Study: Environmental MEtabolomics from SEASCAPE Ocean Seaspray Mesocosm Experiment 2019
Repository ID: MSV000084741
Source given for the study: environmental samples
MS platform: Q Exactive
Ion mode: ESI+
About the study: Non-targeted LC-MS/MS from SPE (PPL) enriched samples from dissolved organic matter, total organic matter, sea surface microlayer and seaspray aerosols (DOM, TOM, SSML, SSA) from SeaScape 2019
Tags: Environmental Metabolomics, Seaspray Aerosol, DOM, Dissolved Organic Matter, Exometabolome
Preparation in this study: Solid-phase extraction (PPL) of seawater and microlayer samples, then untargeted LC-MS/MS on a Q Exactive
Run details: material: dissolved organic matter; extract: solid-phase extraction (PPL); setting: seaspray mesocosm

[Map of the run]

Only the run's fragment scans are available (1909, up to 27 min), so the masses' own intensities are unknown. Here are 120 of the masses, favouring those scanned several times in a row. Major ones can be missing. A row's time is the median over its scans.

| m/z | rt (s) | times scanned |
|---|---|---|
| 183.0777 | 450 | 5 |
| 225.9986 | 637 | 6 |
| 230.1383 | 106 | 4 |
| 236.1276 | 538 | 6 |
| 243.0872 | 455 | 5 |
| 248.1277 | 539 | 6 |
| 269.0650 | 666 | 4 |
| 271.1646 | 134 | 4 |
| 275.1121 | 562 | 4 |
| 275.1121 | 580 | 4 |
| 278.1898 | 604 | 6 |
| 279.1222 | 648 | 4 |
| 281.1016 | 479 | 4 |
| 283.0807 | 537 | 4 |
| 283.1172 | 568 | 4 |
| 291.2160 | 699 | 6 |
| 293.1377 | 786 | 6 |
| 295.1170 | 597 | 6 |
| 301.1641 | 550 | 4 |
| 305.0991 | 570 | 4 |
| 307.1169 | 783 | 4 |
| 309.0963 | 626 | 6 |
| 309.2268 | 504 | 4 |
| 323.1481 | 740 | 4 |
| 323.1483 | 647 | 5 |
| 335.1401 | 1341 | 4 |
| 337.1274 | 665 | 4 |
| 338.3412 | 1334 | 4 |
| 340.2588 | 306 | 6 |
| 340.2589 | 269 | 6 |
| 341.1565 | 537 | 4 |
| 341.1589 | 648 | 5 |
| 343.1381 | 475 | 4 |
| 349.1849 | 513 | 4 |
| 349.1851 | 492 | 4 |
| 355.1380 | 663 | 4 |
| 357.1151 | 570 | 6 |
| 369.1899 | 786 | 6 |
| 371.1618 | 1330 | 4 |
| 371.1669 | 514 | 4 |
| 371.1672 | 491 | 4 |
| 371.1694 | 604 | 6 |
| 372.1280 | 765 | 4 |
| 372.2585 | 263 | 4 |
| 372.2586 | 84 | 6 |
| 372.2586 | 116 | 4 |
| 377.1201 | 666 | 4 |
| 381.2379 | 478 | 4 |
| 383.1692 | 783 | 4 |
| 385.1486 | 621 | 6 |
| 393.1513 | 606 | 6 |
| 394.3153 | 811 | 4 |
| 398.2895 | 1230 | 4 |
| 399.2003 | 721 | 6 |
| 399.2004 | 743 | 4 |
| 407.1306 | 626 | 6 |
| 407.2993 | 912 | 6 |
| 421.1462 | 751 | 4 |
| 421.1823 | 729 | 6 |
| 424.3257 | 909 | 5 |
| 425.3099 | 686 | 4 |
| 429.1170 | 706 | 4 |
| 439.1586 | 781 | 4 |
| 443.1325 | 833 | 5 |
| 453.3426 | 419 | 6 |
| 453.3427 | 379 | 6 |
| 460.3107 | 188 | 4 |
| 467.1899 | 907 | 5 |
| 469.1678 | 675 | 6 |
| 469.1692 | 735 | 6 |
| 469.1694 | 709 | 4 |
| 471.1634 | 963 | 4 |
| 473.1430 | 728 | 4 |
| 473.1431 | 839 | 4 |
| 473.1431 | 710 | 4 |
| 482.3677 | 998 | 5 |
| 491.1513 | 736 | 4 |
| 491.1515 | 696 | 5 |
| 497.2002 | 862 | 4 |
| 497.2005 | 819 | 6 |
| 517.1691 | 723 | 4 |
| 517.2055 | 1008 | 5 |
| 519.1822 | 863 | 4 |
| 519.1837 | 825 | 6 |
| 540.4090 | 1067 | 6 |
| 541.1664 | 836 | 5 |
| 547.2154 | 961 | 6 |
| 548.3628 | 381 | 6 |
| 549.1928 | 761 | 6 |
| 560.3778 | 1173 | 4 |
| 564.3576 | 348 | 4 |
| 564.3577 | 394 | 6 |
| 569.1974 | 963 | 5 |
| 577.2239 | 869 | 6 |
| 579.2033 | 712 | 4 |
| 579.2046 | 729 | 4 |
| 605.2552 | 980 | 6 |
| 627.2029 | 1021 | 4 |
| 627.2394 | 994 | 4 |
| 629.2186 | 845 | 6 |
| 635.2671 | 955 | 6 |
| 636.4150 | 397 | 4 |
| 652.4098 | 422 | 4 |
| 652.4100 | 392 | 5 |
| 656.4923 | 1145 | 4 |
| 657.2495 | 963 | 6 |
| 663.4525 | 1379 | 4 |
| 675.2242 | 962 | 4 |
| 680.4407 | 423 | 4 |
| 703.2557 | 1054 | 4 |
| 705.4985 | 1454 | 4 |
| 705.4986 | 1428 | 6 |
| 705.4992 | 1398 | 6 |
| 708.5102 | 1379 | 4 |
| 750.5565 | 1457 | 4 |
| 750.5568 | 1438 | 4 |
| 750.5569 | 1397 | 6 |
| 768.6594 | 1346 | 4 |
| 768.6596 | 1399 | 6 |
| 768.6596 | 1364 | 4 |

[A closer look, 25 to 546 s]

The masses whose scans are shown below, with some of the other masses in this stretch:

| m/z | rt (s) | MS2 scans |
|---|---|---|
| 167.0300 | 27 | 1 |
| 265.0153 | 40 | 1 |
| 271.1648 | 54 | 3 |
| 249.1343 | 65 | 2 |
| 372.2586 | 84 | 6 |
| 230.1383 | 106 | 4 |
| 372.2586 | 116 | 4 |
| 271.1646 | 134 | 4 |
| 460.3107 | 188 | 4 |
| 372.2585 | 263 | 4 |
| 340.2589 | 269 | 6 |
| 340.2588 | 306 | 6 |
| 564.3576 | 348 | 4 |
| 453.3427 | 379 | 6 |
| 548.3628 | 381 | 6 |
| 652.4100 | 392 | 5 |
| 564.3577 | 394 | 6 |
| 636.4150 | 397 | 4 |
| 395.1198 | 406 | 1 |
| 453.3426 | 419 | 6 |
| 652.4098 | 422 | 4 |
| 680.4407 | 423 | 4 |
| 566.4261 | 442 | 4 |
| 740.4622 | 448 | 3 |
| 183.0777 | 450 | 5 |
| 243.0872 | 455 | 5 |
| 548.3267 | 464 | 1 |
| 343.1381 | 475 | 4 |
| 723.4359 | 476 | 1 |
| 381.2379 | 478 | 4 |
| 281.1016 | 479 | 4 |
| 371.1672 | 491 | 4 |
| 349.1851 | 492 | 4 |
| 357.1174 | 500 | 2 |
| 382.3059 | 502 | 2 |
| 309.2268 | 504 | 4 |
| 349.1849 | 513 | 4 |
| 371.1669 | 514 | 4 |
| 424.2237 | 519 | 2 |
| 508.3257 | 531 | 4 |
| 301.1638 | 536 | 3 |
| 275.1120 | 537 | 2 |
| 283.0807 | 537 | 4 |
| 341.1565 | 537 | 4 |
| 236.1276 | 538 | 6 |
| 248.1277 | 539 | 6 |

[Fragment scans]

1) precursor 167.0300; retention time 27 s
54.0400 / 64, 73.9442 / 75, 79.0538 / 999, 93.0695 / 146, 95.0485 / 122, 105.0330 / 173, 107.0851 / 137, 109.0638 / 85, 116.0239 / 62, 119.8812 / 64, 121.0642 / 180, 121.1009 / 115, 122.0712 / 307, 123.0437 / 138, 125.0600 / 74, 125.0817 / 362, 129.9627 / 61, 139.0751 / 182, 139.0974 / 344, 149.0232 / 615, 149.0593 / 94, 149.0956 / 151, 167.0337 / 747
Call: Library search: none. Formula: undetermined. Small ions: 95.0485 C6H7O+.

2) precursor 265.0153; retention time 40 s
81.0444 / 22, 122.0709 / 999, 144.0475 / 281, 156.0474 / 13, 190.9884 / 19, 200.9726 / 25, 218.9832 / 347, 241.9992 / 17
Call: Reads as inorganic or metal-containing ion. A better scan would help confirm this. Confidence 0.78.

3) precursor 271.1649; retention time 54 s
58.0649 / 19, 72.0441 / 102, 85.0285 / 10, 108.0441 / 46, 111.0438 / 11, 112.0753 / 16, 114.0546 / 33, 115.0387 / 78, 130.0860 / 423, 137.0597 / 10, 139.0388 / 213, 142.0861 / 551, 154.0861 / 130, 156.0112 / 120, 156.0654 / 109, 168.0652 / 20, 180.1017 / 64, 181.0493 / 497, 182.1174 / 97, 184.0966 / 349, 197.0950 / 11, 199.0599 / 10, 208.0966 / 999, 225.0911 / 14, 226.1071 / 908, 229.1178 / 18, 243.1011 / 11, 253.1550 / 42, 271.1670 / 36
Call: Ion C13H23N2O4+, likely [M+H]+ of C13H22N2O4; structure open. Confidence 0.71.
Structure candidates for C13H22N2O4 [M+H]+, most likely first:
2,4-diacetyl-N,N'-diethylpentanediamide, CCNC(=O)C(CC(C(C)=O)C(=O)NCC)C(C)=O, p=0.06
CN(C)C(=O)CC(=O)CCCC(=O)CC(=O)N(C)C (in silico), p=0.06
something else, p=0.88
Peaks:
72.0441 = C3H6NO+
108.0441 = C6H6NO+
115.0387 = C5H7O3+
130.0860 = C6H12NO2+
139.0388 = C7H7O3+
142.0861 = C7H12NO2+
154.0861 = C8H12NO2+
156.0654 = C7H10NO3+
180.1017 = C10H14NO2+
182.1174 = C10H16NO2+
184.0966 = C9H14NO3+
208.0966 = C11H14NO3+
226.1071 = C11H16NO4+
271.1670 = C13H23N2O4+ precursor

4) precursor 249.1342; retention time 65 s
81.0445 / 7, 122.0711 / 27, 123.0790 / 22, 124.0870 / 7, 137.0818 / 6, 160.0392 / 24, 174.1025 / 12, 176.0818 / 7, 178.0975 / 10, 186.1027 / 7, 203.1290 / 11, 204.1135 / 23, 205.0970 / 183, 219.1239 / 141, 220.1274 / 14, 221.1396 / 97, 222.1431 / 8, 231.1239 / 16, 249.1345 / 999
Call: Tentative composition C12H17N4O2+. Confidence 0.68.
Peaks:
122.0711 = C6H8N3+
123.0790 = C6H9N3+•
160.0392 = C9H6NO2+
174.1025 = C10H12N3+
178.0975 = C9H12N3O+
203.1290 = C11H15N4+
205.0970 = C11H13N2O2+
219.1239 = C11H15N4O+
231.1239 = C12H15N4O+
249.1345 = C12H17N4O2+ precursor

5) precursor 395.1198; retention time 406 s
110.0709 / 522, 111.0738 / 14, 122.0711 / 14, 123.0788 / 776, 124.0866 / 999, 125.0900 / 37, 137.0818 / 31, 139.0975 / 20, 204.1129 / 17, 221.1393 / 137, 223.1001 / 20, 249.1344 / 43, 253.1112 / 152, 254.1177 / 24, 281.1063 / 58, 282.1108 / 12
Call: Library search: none. Candidate ion formulas, none certain: C17H23N4O3S2+, score 0.53. The first would be C17H22N4O3S2 as [M+H]+. If C17H23N4O3S2+: assigned product ions: 281.1063 C12H17N4O2S+, 253.1112 C11H17N4OS+, 249.1344 C12H17N4O2+, 124.0866 C6H10N3+, 110.0709 C5H8N3+.

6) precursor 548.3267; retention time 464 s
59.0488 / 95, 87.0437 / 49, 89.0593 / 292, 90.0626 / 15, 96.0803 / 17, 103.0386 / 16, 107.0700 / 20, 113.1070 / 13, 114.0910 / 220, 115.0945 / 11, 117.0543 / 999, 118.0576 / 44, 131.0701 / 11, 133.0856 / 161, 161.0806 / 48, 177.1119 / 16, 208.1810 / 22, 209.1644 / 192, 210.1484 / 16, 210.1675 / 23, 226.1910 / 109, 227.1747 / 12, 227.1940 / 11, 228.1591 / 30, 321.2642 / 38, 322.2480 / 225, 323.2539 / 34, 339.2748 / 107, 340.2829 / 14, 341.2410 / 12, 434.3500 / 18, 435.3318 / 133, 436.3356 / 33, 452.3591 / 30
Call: Ion formula C23H50NO13+; adduct and structure open. Confidence 0.93.
Peaks:
59.0488 = C3H7O+
87.0437 = C4H7O2+
89.0593 = C4H9O2+
117.0543 = C5H9O3+
133.0856 = C6H13O3+
161.0806 = C7H13O4+

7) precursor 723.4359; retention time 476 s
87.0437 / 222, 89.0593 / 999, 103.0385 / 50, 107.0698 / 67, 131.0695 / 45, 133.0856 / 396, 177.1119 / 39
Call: HO-PEG16-OH, OCCOCCOCCOCCOCCOCCOCCOCCOCCOCCOCCOCCOCCOCCOCCOCCO; C32H66O17, [M+H]+. No standard was run. Confidence 0.95.
Structure candidates for C32H66O17 [M+H]+, most likely first:
HO-PEG16-OH, OCCOCCOCCOCCOCCOCCOCCOCCOCCOCCOCCOCCOCCOCCOCCOCCO, p=0.95
something else, p=0.05
Peaks:
87.0437 = C4H7O2+
89.0593 = C4H9O2+ (piece *CCOCCO)
103.0385 = C4H7O3+
107.0698 = C4H11O3+ (piece *OCCOCCO)
131.0695 = C6H11O3+
133.0856 = C6H13O3+ (piece *CCOCCOCCO)

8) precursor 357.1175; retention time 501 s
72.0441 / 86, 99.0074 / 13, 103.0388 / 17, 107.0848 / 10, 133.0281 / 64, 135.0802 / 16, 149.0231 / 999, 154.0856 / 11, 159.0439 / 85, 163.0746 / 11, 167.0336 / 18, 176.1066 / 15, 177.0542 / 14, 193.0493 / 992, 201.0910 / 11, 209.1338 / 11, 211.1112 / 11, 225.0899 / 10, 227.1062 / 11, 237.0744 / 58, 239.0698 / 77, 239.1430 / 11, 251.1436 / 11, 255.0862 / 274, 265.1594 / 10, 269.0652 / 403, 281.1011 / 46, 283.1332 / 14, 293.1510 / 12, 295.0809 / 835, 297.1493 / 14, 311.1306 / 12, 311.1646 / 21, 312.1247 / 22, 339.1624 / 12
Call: Ion C16H21O9+, likely [M+H]+ of C16H20O9; structure open. Confidence 0.97.
Peaks:
133.0281 = C8H5O2+
149.0231 = C8H5O3+
159.0439 = C10H7O2+
193.0493 = C10H9O4+
237.0744 = C12H13O5+
239.0698 = C15H11O3+
255.0862 = C12H15O6+
269.0652 = C12H13O7+
281.1011 = C14H17O6+
295.0809 = C14H15O7+

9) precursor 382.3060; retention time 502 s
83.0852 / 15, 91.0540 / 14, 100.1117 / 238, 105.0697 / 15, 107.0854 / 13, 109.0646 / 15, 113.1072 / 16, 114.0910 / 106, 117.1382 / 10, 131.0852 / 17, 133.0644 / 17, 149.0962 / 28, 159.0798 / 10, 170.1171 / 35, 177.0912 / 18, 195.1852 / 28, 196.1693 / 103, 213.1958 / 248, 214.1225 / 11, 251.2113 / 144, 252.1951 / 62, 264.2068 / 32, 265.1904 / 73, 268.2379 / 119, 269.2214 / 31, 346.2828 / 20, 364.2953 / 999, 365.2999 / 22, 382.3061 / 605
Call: Ion C21H40N3O3+, likely [M+H]+ of C21H39N3O3; structure open. Confidence 0.94.
Structure candidates for C21H39N3O3 [M+H]+, most likely first:
O=C1CCCCCCCC(=O)NCCCCCC(=O)NCCCCCCN1 (in silico), p=0.21
something else, p=0.79
Peaks:
100.1117 = C6H14N+
114.0910 = C6H12NO+
196.1693 = C12H22NO+
213.1958 = C12H25N2O+
251.2113 = C15H27N2O+
252.1951 = C15H26NO2+
265.1904 = C15H25N2O2+
268.2379 = C15H30N3O+
364.2953 = C21H38N3O2+
382.3061 = C21H40N3O3+ precursor

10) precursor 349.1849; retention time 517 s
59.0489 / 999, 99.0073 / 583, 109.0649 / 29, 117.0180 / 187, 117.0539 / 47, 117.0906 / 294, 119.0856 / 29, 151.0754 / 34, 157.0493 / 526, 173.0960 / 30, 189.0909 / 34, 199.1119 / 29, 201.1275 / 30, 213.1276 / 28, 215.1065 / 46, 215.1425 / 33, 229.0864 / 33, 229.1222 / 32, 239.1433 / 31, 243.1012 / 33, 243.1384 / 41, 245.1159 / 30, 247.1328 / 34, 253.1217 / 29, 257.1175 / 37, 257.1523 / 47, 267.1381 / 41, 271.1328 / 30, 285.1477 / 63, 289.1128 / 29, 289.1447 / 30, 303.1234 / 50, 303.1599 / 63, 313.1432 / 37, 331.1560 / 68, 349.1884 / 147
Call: Ion C16H29O8+, likely [M+H]+ of C16H28O8; structure open. Confidence 0.91.
Peaks:
59.0489 = C3H7O+
99.0073 = C4H3O3+
117.0180 = C4H5O4+
117.0539 = C5H9O3+
117.0906 = C6H13O2+
157.0493 = C7H9O4+
215.1065 = C14H15O2+
349.1884 = C16H29O8+ precursor

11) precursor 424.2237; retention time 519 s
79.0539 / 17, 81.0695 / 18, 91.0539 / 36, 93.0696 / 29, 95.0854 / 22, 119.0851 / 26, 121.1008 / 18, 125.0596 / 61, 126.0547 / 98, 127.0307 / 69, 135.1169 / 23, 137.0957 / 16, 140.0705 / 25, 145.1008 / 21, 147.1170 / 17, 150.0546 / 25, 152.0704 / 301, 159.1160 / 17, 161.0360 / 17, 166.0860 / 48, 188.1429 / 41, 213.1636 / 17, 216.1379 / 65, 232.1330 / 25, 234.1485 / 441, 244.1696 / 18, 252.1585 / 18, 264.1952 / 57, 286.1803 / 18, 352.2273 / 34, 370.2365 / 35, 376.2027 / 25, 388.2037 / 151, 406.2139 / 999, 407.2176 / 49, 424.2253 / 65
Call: Ion C23H35ClNO4+, likely [M+H]+ of C23H34ClNO4; structure open. Confidence 0.91.
Peaks:
125.0596 = C7H9O2+
126.0547 = C6H8NO2+
127.0307 = C7H8Cl+
152.0704 = C8H10NO2+
166.0860 = C9H12NO2+
188.1429 = C13H18N+
216.1379 = C14H18NO+
234.1485 = C14H20NO2+
264.1952 = C16H26NO2+
388.2037 = C23H31ClNO2+
406.2139 = C23H33ClNO3+
424.2253 = C23H35ClNO4+ precursor

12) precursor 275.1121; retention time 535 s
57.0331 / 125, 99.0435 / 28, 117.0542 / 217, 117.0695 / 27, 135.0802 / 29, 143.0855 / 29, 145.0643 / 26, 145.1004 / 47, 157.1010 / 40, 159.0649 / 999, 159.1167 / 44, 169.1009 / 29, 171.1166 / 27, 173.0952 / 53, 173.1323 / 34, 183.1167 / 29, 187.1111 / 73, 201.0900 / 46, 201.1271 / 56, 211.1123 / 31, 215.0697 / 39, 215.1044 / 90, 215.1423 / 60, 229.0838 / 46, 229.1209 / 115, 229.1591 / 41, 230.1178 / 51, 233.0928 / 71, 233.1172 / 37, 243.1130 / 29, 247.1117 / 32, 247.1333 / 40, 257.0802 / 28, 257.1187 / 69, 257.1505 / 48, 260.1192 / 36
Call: Tentative composition C12H19O7+. Confidence 0.57.
Structure candidates for C12H18O7 [M+H]+, most likely first:
2,3-diacetyloxypropyl 4-oxopentanoate, CC(=O)CCC(=O)OCC(COC(C)=O)OC(C)=O, p=0.09
CC(=O)CCC(=O)OC(COC(C)=O)COC(C)=O (in silico), p=0.08
something else, p=0.83
Peaks:
57.0331 = C3H5O+
117.0542 = C5H9O3+
145.1004 = C11H13+
159.0649 = C7H11O4+

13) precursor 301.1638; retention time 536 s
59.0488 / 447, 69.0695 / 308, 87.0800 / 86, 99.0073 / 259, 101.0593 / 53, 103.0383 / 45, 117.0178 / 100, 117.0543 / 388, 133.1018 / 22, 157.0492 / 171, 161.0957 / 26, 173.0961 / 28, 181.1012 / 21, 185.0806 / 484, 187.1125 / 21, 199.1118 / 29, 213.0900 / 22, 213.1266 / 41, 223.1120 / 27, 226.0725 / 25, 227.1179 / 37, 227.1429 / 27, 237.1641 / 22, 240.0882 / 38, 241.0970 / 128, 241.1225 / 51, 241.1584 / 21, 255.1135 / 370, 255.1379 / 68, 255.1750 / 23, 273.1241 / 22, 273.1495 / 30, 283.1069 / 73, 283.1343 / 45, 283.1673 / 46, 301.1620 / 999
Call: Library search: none. Candidate ion formulas, none certain: C15H25O6+, score 0.44. Small ions: 157.0492 C7H9O4+, 117.0543 C5H9O3+, 117.0178 C4H5O4+, 103.0383 C4H7O3+, 101.0593 C5H9O2+, 99.0073 C4H3O3+, 87.0800 C5H11O+, 69.0695 C5H9+, 59.0488 C3H7O+.

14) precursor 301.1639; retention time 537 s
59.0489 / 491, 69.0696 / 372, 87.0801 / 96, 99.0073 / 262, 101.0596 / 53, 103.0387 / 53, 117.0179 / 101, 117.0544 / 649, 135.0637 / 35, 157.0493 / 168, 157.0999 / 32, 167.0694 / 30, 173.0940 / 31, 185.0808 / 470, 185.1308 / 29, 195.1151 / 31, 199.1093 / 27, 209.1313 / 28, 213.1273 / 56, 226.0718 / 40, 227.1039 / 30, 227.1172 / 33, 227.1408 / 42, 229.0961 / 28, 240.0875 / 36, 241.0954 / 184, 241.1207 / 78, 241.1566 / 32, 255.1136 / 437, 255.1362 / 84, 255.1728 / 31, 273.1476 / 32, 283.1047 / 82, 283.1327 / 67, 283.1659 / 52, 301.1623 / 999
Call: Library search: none. Candidate ion formulas, none certain: C15H25O6+, score 0.40. Small ions: 157.0493 C7H9O4+, 117.0544 C5H9O3+, 117.0179 C4H5O4+, 103.0387 C4H7O3+, 101.0596 C5H9O2+, 99.0073 C4H3O3+, 87.0801 C5H11O+, 69.0696 C5H9+, 59.0489 C3H7O+.

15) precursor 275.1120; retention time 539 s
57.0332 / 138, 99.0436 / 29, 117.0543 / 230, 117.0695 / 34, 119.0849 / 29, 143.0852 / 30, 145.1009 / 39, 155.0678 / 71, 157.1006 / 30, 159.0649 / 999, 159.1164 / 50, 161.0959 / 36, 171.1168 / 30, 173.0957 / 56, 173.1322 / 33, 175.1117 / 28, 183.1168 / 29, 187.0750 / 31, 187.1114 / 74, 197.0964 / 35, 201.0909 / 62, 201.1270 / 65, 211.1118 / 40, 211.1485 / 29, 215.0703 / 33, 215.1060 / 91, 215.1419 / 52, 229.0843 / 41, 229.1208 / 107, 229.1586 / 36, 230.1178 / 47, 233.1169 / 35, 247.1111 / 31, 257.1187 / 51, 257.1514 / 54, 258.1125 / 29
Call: Tentative composition C12H19O7+. Confidence 0.57.
Structure candidates for C12H18O7 [M+H]+, most likely first:
2,3-diacetyloxypropyl 4-oxopentanoate, CC(=O)CCC(=O)OCC(COC(C)=O)OC(C)=O, p=0.09
CC(=O)CCC(=O)OC(COC(C)=O)COC(C)=O (in silico), p=0.08
something else, p=0.83
Peaks:
57.0332 = C3H5O+
117.0543 = C5H9O3+
159.0649 = C7H11O4+

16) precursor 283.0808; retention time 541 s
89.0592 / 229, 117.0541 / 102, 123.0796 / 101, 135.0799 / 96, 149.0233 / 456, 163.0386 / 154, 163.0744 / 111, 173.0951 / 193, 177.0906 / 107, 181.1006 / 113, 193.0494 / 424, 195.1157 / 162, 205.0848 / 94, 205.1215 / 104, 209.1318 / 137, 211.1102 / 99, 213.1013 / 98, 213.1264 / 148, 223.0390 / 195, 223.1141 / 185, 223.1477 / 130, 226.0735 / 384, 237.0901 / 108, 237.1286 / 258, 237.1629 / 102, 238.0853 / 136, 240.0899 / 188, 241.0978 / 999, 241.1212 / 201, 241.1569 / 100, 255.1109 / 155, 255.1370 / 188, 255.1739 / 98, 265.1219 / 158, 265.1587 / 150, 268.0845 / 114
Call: Ion C13H15O7+, likely [M+H]+ of C13H14O7; structure open.

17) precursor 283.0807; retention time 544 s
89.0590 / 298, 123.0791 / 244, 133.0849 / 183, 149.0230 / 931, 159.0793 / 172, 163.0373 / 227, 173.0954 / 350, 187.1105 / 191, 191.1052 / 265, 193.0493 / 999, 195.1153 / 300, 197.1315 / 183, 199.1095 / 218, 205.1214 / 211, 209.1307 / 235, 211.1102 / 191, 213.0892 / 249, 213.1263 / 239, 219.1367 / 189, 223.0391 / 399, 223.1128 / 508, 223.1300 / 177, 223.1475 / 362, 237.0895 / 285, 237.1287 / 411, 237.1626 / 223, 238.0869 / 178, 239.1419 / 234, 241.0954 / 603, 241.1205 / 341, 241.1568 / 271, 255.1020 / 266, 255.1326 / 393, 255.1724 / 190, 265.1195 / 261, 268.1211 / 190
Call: Ion C13H15O7+, likely [M+H]+ of C13H14O7; structure open.

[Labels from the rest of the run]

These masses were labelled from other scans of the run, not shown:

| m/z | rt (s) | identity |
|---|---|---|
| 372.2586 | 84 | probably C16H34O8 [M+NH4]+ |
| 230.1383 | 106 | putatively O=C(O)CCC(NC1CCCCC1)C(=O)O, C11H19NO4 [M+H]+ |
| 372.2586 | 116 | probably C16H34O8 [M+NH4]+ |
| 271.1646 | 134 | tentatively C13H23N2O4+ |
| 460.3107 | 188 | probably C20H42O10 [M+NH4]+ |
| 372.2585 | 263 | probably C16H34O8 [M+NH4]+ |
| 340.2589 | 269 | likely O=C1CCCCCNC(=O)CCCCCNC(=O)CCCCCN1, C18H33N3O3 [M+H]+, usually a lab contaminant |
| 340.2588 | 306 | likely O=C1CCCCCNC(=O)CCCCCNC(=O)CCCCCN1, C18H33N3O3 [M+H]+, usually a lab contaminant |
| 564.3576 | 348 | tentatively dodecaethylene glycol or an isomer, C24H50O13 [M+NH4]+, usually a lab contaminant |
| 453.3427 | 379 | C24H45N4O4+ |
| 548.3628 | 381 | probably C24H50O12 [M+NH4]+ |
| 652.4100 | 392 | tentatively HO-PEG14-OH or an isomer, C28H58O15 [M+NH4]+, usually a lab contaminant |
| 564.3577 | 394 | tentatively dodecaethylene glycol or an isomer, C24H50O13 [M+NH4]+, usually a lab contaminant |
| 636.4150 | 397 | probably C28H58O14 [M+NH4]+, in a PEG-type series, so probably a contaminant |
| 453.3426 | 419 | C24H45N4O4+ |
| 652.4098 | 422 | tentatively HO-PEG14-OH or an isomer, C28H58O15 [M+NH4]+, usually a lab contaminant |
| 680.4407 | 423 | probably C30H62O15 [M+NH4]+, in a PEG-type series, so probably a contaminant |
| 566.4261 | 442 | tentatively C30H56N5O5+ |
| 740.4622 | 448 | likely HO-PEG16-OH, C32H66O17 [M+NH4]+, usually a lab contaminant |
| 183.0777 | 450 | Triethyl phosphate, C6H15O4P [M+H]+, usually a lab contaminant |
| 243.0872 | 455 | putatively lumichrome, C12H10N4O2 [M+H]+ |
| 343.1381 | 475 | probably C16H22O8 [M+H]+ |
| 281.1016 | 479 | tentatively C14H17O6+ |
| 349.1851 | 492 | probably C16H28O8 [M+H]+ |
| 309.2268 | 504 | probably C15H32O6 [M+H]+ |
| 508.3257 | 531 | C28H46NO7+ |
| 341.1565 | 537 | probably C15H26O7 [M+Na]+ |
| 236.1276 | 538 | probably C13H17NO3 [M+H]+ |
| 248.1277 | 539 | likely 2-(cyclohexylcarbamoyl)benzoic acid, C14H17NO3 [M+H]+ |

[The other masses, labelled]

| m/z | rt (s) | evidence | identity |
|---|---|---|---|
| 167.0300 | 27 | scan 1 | unlabelled |
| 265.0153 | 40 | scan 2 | probably an inorganic or metal-containing ion |
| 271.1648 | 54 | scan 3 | probably C13H22N2O4 [M+H]+ |
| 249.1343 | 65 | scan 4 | tentatively C12H17N4O2+ |
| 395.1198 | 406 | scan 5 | unlabelled |
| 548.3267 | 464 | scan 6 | C23H50NO13+, in a PEG-type series, so probably a contaminant |
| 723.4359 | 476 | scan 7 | HO-PEG16-OH, C32H66O17 [M+H]+, usually a lab contaminant |
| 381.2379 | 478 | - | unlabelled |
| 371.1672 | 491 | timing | probably [M+Na]+ of the molecule that gives 349.1851 (C16H28O8) |
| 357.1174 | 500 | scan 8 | probably C16H20O9 [M+H]+ |
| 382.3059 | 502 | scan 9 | probably C21H39N3O3 [M+H]+ |
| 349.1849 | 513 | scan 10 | probably C16H28O8 [M+H]+ |
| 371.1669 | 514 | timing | probably [M+Na]+ of the molecule that gives 349.1849 (C16H28O8) |
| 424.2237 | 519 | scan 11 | probably C23H34ClNO4 [M+H]+ |
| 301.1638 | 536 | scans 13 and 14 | unlabelled |
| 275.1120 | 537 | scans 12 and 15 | tentatively C12H19O7+ |
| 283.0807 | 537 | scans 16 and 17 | probably C13H14O7 [M+H]+ |

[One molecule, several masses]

- At 492 s, 2 masses probably come from one molecule, C16H28O8: 349.1851 [M+H]+ and 371.1672 [M+Na]+.
- At 513 s, 2 masses probably come from one molecule, C16H28O8: 349.1849 [M+H]+ and 371.1669 [M+Na]+.